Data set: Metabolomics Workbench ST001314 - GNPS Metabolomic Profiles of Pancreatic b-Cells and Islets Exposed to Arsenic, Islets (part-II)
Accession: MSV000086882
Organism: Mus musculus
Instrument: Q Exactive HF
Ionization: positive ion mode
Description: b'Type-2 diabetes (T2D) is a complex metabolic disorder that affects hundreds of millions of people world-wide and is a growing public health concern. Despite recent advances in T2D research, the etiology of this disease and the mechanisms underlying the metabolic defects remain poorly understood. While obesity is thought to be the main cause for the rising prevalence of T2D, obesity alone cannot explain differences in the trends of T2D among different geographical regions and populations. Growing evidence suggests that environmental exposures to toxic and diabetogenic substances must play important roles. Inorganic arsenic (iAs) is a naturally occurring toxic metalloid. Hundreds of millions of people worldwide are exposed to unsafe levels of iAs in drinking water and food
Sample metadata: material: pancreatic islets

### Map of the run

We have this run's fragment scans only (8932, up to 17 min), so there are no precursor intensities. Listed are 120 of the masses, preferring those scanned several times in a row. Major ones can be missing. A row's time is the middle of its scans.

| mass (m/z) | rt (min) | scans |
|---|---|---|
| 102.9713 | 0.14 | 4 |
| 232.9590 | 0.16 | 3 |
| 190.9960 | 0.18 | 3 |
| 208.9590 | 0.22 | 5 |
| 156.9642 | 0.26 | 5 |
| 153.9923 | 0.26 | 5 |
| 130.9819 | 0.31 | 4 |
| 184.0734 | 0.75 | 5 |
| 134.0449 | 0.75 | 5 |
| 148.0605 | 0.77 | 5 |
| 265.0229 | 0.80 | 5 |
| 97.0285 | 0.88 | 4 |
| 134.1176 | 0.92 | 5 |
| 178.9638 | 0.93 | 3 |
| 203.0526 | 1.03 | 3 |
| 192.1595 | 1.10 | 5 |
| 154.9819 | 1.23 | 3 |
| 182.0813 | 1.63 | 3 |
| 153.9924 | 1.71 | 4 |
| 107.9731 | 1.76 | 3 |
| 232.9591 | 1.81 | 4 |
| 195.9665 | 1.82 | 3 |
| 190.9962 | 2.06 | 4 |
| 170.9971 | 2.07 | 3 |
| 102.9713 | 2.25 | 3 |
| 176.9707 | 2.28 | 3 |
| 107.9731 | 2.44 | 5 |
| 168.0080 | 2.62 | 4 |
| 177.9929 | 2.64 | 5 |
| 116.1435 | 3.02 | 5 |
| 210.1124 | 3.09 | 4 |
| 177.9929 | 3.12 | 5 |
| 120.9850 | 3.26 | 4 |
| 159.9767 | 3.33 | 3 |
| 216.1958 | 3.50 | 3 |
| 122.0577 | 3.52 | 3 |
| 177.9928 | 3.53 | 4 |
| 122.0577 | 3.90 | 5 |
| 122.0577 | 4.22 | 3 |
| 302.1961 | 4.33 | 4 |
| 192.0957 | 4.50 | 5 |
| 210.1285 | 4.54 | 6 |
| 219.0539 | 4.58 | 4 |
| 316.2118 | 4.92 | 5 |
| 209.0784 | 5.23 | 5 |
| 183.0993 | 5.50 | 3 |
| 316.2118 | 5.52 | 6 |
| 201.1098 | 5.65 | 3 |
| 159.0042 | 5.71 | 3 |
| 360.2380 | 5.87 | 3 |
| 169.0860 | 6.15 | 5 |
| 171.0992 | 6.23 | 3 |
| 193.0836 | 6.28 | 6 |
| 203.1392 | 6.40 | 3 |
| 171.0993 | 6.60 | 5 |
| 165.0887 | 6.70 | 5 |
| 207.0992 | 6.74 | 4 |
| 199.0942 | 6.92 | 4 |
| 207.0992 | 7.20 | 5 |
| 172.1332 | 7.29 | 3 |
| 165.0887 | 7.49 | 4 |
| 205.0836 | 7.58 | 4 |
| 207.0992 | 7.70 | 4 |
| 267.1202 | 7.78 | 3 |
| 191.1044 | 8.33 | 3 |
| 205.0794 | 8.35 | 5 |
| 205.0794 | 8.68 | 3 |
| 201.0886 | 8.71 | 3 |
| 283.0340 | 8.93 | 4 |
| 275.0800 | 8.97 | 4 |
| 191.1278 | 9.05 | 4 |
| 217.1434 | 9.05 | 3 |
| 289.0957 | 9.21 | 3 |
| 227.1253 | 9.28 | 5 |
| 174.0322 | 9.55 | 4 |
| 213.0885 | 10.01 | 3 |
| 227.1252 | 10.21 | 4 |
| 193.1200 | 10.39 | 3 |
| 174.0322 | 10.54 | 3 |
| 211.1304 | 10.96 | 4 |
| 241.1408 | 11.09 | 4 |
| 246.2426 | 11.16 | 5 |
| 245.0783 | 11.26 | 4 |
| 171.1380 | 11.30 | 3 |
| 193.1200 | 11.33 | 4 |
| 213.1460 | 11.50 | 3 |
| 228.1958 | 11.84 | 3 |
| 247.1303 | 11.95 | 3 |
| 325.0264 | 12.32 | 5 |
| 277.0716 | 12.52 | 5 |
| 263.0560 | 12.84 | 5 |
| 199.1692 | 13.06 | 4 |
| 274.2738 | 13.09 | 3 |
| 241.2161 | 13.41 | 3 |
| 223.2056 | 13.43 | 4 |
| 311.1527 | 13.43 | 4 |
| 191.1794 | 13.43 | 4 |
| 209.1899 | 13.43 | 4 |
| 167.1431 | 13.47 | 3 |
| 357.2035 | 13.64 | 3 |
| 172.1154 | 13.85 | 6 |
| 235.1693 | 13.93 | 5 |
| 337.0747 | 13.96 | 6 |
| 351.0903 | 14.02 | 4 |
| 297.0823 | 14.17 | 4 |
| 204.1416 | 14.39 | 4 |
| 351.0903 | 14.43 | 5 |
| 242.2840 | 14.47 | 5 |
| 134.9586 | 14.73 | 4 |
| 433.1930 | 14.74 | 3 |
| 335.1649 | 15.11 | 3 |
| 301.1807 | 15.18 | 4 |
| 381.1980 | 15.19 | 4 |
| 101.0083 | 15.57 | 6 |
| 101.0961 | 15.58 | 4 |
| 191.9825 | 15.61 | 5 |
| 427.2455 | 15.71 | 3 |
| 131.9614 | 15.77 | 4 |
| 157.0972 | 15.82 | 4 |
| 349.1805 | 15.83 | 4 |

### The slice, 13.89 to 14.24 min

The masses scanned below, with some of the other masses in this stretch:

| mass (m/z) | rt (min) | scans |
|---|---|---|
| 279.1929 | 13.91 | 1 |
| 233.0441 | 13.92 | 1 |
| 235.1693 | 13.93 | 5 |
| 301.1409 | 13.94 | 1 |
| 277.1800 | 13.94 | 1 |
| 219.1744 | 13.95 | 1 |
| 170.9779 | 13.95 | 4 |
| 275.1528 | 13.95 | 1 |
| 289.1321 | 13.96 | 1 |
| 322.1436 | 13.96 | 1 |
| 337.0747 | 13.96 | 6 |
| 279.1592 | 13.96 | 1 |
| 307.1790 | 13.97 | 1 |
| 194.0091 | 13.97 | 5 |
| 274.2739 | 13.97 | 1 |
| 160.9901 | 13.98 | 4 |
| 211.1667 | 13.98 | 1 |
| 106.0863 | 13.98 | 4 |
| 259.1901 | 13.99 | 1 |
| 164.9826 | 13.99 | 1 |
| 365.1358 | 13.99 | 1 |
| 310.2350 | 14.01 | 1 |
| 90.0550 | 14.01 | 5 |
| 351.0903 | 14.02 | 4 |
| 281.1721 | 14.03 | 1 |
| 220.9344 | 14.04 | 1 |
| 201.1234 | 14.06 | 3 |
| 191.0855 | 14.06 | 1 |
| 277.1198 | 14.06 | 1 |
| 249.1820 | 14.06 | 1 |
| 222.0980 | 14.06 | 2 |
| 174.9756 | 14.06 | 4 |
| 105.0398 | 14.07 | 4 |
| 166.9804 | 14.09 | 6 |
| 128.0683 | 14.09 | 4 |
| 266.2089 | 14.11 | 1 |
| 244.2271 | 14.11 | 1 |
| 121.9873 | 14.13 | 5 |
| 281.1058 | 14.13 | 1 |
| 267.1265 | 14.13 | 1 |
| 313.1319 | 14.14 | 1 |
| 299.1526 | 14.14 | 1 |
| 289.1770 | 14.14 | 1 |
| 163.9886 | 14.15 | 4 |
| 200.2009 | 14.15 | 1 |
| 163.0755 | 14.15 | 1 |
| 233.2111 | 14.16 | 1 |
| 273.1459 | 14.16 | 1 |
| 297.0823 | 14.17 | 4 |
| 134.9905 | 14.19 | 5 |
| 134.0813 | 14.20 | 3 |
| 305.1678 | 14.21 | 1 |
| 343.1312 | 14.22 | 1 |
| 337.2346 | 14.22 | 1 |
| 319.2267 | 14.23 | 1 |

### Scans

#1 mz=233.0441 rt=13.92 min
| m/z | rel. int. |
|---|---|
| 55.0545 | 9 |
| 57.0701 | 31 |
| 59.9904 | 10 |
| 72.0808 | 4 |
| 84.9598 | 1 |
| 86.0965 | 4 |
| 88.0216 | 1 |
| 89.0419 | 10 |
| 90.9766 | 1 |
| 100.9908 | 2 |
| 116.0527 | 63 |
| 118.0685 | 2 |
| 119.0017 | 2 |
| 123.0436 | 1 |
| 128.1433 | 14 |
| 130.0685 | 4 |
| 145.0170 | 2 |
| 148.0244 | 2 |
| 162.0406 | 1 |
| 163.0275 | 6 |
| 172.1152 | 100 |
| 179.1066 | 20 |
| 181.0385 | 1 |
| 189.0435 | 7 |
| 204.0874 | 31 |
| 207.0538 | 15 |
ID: Not annotated.

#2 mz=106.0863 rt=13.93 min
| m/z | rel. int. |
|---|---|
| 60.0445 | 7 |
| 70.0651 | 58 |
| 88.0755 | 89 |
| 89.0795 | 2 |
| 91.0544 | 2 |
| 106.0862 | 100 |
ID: Ion formula C4H12NO2+; adduct and structure open. Class: Organonitrogen compounds. May be an in-source fragment.
Peaks:
- 106.0862 = C4H12NO2+ (precursor)
- 88.0755 = C4H10NO+ loss of H2O
- 70.0651 = C4H8N+ loss of 2 H2O
- 60.0445 = C2H6NO+ loss of C2H6O

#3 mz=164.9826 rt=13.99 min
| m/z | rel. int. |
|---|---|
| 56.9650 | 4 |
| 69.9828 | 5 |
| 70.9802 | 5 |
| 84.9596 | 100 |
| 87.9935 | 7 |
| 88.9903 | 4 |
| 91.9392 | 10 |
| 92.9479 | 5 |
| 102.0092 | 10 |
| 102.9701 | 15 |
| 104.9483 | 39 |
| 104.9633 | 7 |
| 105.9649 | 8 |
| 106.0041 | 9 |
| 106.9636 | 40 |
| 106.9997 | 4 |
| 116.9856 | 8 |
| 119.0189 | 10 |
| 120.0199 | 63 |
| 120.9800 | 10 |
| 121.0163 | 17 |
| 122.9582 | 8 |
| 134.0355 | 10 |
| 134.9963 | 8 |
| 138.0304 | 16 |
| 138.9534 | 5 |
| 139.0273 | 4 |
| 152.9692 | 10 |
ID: Reads as inorganic or metal-containing ion.

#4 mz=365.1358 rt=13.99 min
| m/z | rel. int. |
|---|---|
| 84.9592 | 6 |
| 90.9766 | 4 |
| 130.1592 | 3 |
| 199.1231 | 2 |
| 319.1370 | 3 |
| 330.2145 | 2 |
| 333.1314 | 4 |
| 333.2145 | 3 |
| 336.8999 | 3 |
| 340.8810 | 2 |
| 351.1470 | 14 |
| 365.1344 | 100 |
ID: Ion formula C20H22NaO5+; adduct and structure open. Another ion of the same compound would help confirm this.

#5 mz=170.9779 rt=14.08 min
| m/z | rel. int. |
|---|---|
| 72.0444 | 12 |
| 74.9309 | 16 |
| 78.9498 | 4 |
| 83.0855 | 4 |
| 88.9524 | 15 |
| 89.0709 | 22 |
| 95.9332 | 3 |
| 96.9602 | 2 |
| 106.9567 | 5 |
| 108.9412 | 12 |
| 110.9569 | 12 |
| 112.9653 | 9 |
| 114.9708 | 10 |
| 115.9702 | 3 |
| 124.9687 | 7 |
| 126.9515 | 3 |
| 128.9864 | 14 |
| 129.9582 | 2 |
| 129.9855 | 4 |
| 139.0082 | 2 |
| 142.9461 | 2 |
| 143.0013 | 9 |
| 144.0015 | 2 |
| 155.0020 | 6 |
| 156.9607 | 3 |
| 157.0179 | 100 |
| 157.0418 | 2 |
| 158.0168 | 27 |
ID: Neutral losses: C2H4O2 to 110.9569.

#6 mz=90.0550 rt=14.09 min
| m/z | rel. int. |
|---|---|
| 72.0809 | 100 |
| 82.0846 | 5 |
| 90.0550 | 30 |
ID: Ion formula C3H8NO2+; adduct and structure open. This scan alone may not settle the call.

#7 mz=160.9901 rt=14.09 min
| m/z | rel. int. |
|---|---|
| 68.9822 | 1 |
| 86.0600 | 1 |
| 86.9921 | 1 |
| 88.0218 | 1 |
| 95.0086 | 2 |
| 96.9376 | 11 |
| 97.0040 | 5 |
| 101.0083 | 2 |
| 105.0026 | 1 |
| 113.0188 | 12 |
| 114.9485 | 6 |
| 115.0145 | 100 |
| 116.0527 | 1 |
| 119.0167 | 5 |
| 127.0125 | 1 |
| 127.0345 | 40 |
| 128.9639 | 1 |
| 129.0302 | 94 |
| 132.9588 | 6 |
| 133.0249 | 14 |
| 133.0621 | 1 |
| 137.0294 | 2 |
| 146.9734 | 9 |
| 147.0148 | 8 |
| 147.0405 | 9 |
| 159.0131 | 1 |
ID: Reads as magnesium adduct ion (MgC7H5OS+).

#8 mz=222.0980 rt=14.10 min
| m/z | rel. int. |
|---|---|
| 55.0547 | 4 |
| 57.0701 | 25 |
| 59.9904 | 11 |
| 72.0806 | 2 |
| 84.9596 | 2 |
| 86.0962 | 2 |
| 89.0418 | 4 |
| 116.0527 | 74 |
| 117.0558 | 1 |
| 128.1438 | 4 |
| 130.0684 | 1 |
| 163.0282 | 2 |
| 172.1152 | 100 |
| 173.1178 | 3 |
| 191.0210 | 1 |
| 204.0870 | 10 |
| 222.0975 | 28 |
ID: Tentatively hydroxy N,N-dibutylcarbamodithioate, CCCCN(CCCC)C(=S)SO (C9H19NOS2, [M+H]+). Class: Organonitrogen compounds.
Ranked candidates for C9H19NOS2 [M+H]+:
- hydroxy N,N-dibutylcarbamodithioate, CCCCN(CCCC)C(=S)SO 0.60
- other 0.40
Peaks:
- 222.0975 = C9H20NOS2+ (precursor)
- 204.0870 = C9H18NS2+ loss of H2O
- 172.1152 = C9H18NS+ loss of H2OS
- 116.0527 = C5H10NS+
- 59.9904 = CH2NS+
- 57.0701 = C4H9+
- 55.0547 = C4H7+

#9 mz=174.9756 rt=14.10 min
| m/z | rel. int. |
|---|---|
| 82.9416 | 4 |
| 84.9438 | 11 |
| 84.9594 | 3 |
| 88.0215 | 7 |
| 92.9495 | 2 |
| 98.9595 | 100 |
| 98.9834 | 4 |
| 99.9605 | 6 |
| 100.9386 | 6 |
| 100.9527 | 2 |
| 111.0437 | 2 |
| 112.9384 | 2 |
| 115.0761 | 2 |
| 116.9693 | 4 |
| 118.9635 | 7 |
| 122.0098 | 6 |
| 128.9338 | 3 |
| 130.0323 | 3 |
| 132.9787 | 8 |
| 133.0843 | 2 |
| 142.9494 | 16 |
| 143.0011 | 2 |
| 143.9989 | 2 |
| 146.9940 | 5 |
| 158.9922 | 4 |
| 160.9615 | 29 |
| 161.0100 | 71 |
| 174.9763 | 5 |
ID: Reads as inorganic or metal-containing ion.

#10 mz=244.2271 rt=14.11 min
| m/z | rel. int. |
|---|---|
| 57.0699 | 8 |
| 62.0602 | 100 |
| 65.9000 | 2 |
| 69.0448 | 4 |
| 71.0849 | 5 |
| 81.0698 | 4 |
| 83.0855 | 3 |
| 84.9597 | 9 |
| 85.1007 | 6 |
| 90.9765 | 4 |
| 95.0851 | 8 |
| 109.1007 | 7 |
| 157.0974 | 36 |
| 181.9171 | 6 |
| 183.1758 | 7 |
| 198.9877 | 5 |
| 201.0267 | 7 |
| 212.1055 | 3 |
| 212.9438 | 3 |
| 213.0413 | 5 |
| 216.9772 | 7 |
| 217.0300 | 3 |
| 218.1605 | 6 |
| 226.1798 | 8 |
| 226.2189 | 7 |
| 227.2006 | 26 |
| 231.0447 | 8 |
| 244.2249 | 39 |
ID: N-acylethanolamine; NAE 12:0; C14H29NO2; [M+H]+. Branching and the place of the chain on the backbone are not determined.
Peaks:
- 244.2249 = C14H30NO2+ (precursor)
- 227.2006 = C14H27O2+ loss of NH3
- 109.1007 = C8H13+
- 95.0851 = C7H11+
- 85.1007 = C6H13+
- 71.0849 = C5H11+
- 62.0602 = C2H8NO+
- 57.0699 = C4H9+

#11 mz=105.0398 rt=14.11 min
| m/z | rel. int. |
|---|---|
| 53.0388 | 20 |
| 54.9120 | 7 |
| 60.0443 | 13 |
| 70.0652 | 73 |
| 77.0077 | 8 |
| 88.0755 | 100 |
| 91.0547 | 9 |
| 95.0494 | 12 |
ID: No confident match or formula.

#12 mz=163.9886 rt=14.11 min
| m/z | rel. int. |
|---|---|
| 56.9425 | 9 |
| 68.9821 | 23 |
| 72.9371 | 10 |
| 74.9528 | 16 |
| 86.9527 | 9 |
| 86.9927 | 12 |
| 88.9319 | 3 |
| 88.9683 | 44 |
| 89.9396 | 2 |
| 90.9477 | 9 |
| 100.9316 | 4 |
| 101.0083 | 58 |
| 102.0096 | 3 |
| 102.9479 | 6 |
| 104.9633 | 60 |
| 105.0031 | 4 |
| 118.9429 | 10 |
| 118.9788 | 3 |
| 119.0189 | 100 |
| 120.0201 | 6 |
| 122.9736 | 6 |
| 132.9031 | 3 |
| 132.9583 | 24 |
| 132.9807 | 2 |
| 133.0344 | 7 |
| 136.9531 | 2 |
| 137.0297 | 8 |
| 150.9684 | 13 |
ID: Reads as inorganic or metal-containing ion.

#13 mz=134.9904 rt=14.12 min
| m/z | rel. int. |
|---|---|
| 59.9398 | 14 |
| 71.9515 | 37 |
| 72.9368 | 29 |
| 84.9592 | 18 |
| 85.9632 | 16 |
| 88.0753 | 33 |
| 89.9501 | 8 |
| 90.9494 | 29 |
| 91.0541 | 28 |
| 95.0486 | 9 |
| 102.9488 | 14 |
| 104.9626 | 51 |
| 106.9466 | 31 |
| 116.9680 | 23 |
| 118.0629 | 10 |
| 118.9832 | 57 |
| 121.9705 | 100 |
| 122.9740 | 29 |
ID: Reads as inorganic or metal-containing ion.

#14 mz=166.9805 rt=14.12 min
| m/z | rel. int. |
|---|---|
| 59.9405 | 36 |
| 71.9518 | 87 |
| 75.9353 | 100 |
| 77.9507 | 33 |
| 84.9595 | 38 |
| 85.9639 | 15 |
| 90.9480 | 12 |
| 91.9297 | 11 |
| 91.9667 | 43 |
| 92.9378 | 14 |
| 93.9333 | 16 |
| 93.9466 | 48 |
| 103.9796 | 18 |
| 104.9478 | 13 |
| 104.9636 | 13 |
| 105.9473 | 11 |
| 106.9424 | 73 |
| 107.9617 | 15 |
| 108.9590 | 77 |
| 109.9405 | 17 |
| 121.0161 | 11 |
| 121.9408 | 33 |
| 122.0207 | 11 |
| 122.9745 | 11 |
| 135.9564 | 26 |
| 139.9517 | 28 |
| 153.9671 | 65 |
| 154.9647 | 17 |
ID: Reads as inorganic or metal-containing ion.

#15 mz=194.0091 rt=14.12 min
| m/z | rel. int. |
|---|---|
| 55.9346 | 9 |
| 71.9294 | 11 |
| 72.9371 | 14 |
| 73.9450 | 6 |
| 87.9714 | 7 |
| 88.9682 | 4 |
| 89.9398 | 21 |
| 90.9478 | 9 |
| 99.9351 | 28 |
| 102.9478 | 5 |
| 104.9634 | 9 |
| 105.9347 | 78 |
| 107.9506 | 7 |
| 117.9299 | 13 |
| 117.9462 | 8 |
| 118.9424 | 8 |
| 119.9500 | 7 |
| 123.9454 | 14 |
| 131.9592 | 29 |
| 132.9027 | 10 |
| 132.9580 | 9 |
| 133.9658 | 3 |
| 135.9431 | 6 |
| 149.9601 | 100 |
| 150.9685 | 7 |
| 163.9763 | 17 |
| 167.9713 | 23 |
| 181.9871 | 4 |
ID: Reads as inorganic or metal-containing ion.

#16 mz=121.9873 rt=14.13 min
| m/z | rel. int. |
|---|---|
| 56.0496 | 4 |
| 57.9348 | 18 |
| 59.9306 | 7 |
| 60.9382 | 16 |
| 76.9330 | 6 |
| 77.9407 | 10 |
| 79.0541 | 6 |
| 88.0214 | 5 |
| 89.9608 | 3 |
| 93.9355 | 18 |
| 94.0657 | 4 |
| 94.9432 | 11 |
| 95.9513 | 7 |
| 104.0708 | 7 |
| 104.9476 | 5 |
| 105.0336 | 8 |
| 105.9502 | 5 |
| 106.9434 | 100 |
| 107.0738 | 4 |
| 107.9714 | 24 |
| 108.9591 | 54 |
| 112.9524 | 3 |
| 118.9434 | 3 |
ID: Reads as inorganic or metal-containing ion.

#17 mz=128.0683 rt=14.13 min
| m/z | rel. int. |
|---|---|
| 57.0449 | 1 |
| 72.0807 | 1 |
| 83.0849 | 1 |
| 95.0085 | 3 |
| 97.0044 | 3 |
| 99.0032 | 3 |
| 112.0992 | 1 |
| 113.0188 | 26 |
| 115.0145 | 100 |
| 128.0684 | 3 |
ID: Ion formula C4H11NNaO2+; adduct and structure open. Another ion of the same compound would help confirm this. Much of the strong signal is not assigned to this ion.

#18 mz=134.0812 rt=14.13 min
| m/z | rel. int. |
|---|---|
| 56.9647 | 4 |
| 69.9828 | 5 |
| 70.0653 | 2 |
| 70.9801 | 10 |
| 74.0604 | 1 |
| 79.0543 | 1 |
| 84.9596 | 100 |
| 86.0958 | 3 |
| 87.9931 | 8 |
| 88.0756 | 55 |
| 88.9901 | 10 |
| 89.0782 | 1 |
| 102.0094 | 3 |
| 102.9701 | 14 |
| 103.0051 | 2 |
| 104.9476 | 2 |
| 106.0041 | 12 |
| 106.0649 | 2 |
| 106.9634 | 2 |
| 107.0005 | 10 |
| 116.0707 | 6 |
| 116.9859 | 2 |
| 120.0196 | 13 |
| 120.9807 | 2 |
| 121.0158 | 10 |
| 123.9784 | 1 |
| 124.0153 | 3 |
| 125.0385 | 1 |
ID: Likely formula C5H11NO3 ([M+H]+, ion C5H12NO3+). Much of the strong signal is not assigned to this ion.

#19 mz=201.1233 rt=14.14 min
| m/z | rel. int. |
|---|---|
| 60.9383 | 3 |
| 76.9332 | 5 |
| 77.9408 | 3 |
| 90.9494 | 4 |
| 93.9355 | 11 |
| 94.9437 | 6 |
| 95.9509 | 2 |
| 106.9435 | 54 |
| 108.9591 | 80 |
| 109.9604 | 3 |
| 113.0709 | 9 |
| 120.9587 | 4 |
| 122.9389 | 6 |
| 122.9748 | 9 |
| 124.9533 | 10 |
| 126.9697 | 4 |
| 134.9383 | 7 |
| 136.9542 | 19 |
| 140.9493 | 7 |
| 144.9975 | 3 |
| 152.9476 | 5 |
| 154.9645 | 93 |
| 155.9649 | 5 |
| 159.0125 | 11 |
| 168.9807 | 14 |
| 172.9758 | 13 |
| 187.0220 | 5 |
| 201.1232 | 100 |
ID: Reads as inorganic or metal-containing ion.

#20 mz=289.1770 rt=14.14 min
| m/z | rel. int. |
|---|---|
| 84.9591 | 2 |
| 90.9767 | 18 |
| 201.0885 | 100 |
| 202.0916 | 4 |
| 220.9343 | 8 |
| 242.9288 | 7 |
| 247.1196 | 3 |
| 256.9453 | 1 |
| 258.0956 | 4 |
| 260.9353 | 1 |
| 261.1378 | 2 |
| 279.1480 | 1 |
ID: Unknown.

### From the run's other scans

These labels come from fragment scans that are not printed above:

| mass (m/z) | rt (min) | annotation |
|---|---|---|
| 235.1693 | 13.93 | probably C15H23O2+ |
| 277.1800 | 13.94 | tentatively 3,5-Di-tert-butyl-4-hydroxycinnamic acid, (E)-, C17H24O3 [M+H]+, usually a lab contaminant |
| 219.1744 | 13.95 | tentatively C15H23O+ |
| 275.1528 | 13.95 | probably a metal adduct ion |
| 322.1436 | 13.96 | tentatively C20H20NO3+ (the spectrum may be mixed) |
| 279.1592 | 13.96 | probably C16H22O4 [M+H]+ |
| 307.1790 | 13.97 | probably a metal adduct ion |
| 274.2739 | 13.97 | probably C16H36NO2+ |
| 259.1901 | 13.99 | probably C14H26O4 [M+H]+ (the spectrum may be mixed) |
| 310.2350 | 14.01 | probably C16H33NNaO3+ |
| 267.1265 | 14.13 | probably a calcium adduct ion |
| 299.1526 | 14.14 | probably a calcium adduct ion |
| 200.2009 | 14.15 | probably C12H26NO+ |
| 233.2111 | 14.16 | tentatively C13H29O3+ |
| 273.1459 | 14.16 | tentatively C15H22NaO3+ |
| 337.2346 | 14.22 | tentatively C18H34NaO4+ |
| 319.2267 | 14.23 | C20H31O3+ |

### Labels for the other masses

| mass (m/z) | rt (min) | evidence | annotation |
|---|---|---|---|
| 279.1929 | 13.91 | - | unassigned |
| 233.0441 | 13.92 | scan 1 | unassigned |
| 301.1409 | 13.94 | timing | probably [M+Na]+ of the molecule that gives 279.1592 (C16H22O4) |
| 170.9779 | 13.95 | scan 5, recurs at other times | unassigned (perhaps background, or a peak's tail) |
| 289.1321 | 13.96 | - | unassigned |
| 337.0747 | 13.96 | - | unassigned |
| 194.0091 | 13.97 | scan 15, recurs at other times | probably an inorganic or metal-containing ion (perhaps background, or a peak's tail) |
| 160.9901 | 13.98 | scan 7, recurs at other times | probably a magnesium adduct ion (perhaps background, or a peak's tail) |
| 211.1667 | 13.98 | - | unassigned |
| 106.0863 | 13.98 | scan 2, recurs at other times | C4H12NO2+ (perhaps background, or a peak's tail) |
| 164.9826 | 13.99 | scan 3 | probably an inorganic or metal-containing ion |
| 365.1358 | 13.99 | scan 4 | probably C20H22NaO5+ |
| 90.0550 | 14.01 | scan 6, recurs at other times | probably C3H8NO2+ (perhaps background, or a peak's tail) |
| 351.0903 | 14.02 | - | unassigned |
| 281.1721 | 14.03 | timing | probably [M+Na]+ of the molecule that gives 259.1901 (C14H26O4) |
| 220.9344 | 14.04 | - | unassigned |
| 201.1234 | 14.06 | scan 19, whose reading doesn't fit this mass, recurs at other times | unassigned (perhaps background, or a peak's tail) |
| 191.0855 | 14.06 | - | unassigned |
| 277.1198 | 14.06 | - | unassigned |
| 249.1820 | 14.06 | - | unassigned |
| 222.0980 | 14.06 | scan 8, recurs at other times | tentatively hydroxy N,N-dibutylcarbamodithioate, C9H19NOS2 [M+H]+, usually a lab contaminant (perhaps background, or a peak's tail) |
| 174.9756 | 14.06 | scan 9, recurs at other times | probably an inorganic or metal-containing ion (perhaps background, or a peak's tail) |
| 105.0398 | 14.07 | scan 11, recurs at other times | unassigned (perhaps background, or a peak's tail) |
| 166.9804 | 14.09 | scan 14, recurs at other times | probably an inorganic or metal-containing ion (perhaps background, or a peak's tail) |
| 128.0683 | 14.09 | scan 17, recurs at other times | probably C4H11NNaO2+ (the spectrum may be mixed) (perhaps background, or a peak's tail) |
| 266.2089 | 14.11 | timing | probably [M+Na]+ of the molecule that gives 244.2271 (NAE 12:0) |
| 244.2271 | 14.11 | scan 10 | NAE 12:0, C14H29NO2 [M+H]+ |
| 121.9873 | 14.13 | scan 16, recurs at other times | probably an inorganic or metal-containing ion (perhaps background, or a peak's tail) |
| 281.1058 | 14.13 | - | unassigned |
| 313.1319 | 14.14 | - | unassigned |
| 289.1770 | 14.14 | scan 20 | unassigned |
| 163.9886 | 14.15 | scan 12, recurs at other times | probably an inorganic or metal-containing ion (perhaps background, or a peak's tail) |
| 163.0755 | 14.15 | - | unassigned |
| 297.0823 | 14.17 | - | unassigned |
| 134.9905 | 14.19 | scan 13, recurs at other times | probably an inorganic or metal-containing ion (perhaps background, or a peak's tail) |
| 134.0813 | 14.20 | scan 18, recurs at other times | probably C5H11NO3 [M+H]+ (the spectrum may be mixed) (perhaps background, or a peak's tail) |
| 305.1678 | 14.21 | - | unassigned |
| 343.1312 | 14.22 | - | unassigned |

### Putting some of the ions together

- At 13.96 min, 2 masses probably come from one molecule, C16H22O4: 279.1592 [M+H]+ and 301.1409 [M+Na]+.
- At 13.99 min, 2 masses probably come from one molecule, C14H26O4: 259.1901 [M+H]+ and 281.1721 [M+Na]+.
- At 14.11 min, 2 masses probably come from one molecule, NAE 12:0 (C14H29NO2): 244.2271 [M+H]+ and 266.2089 [M+Na]+.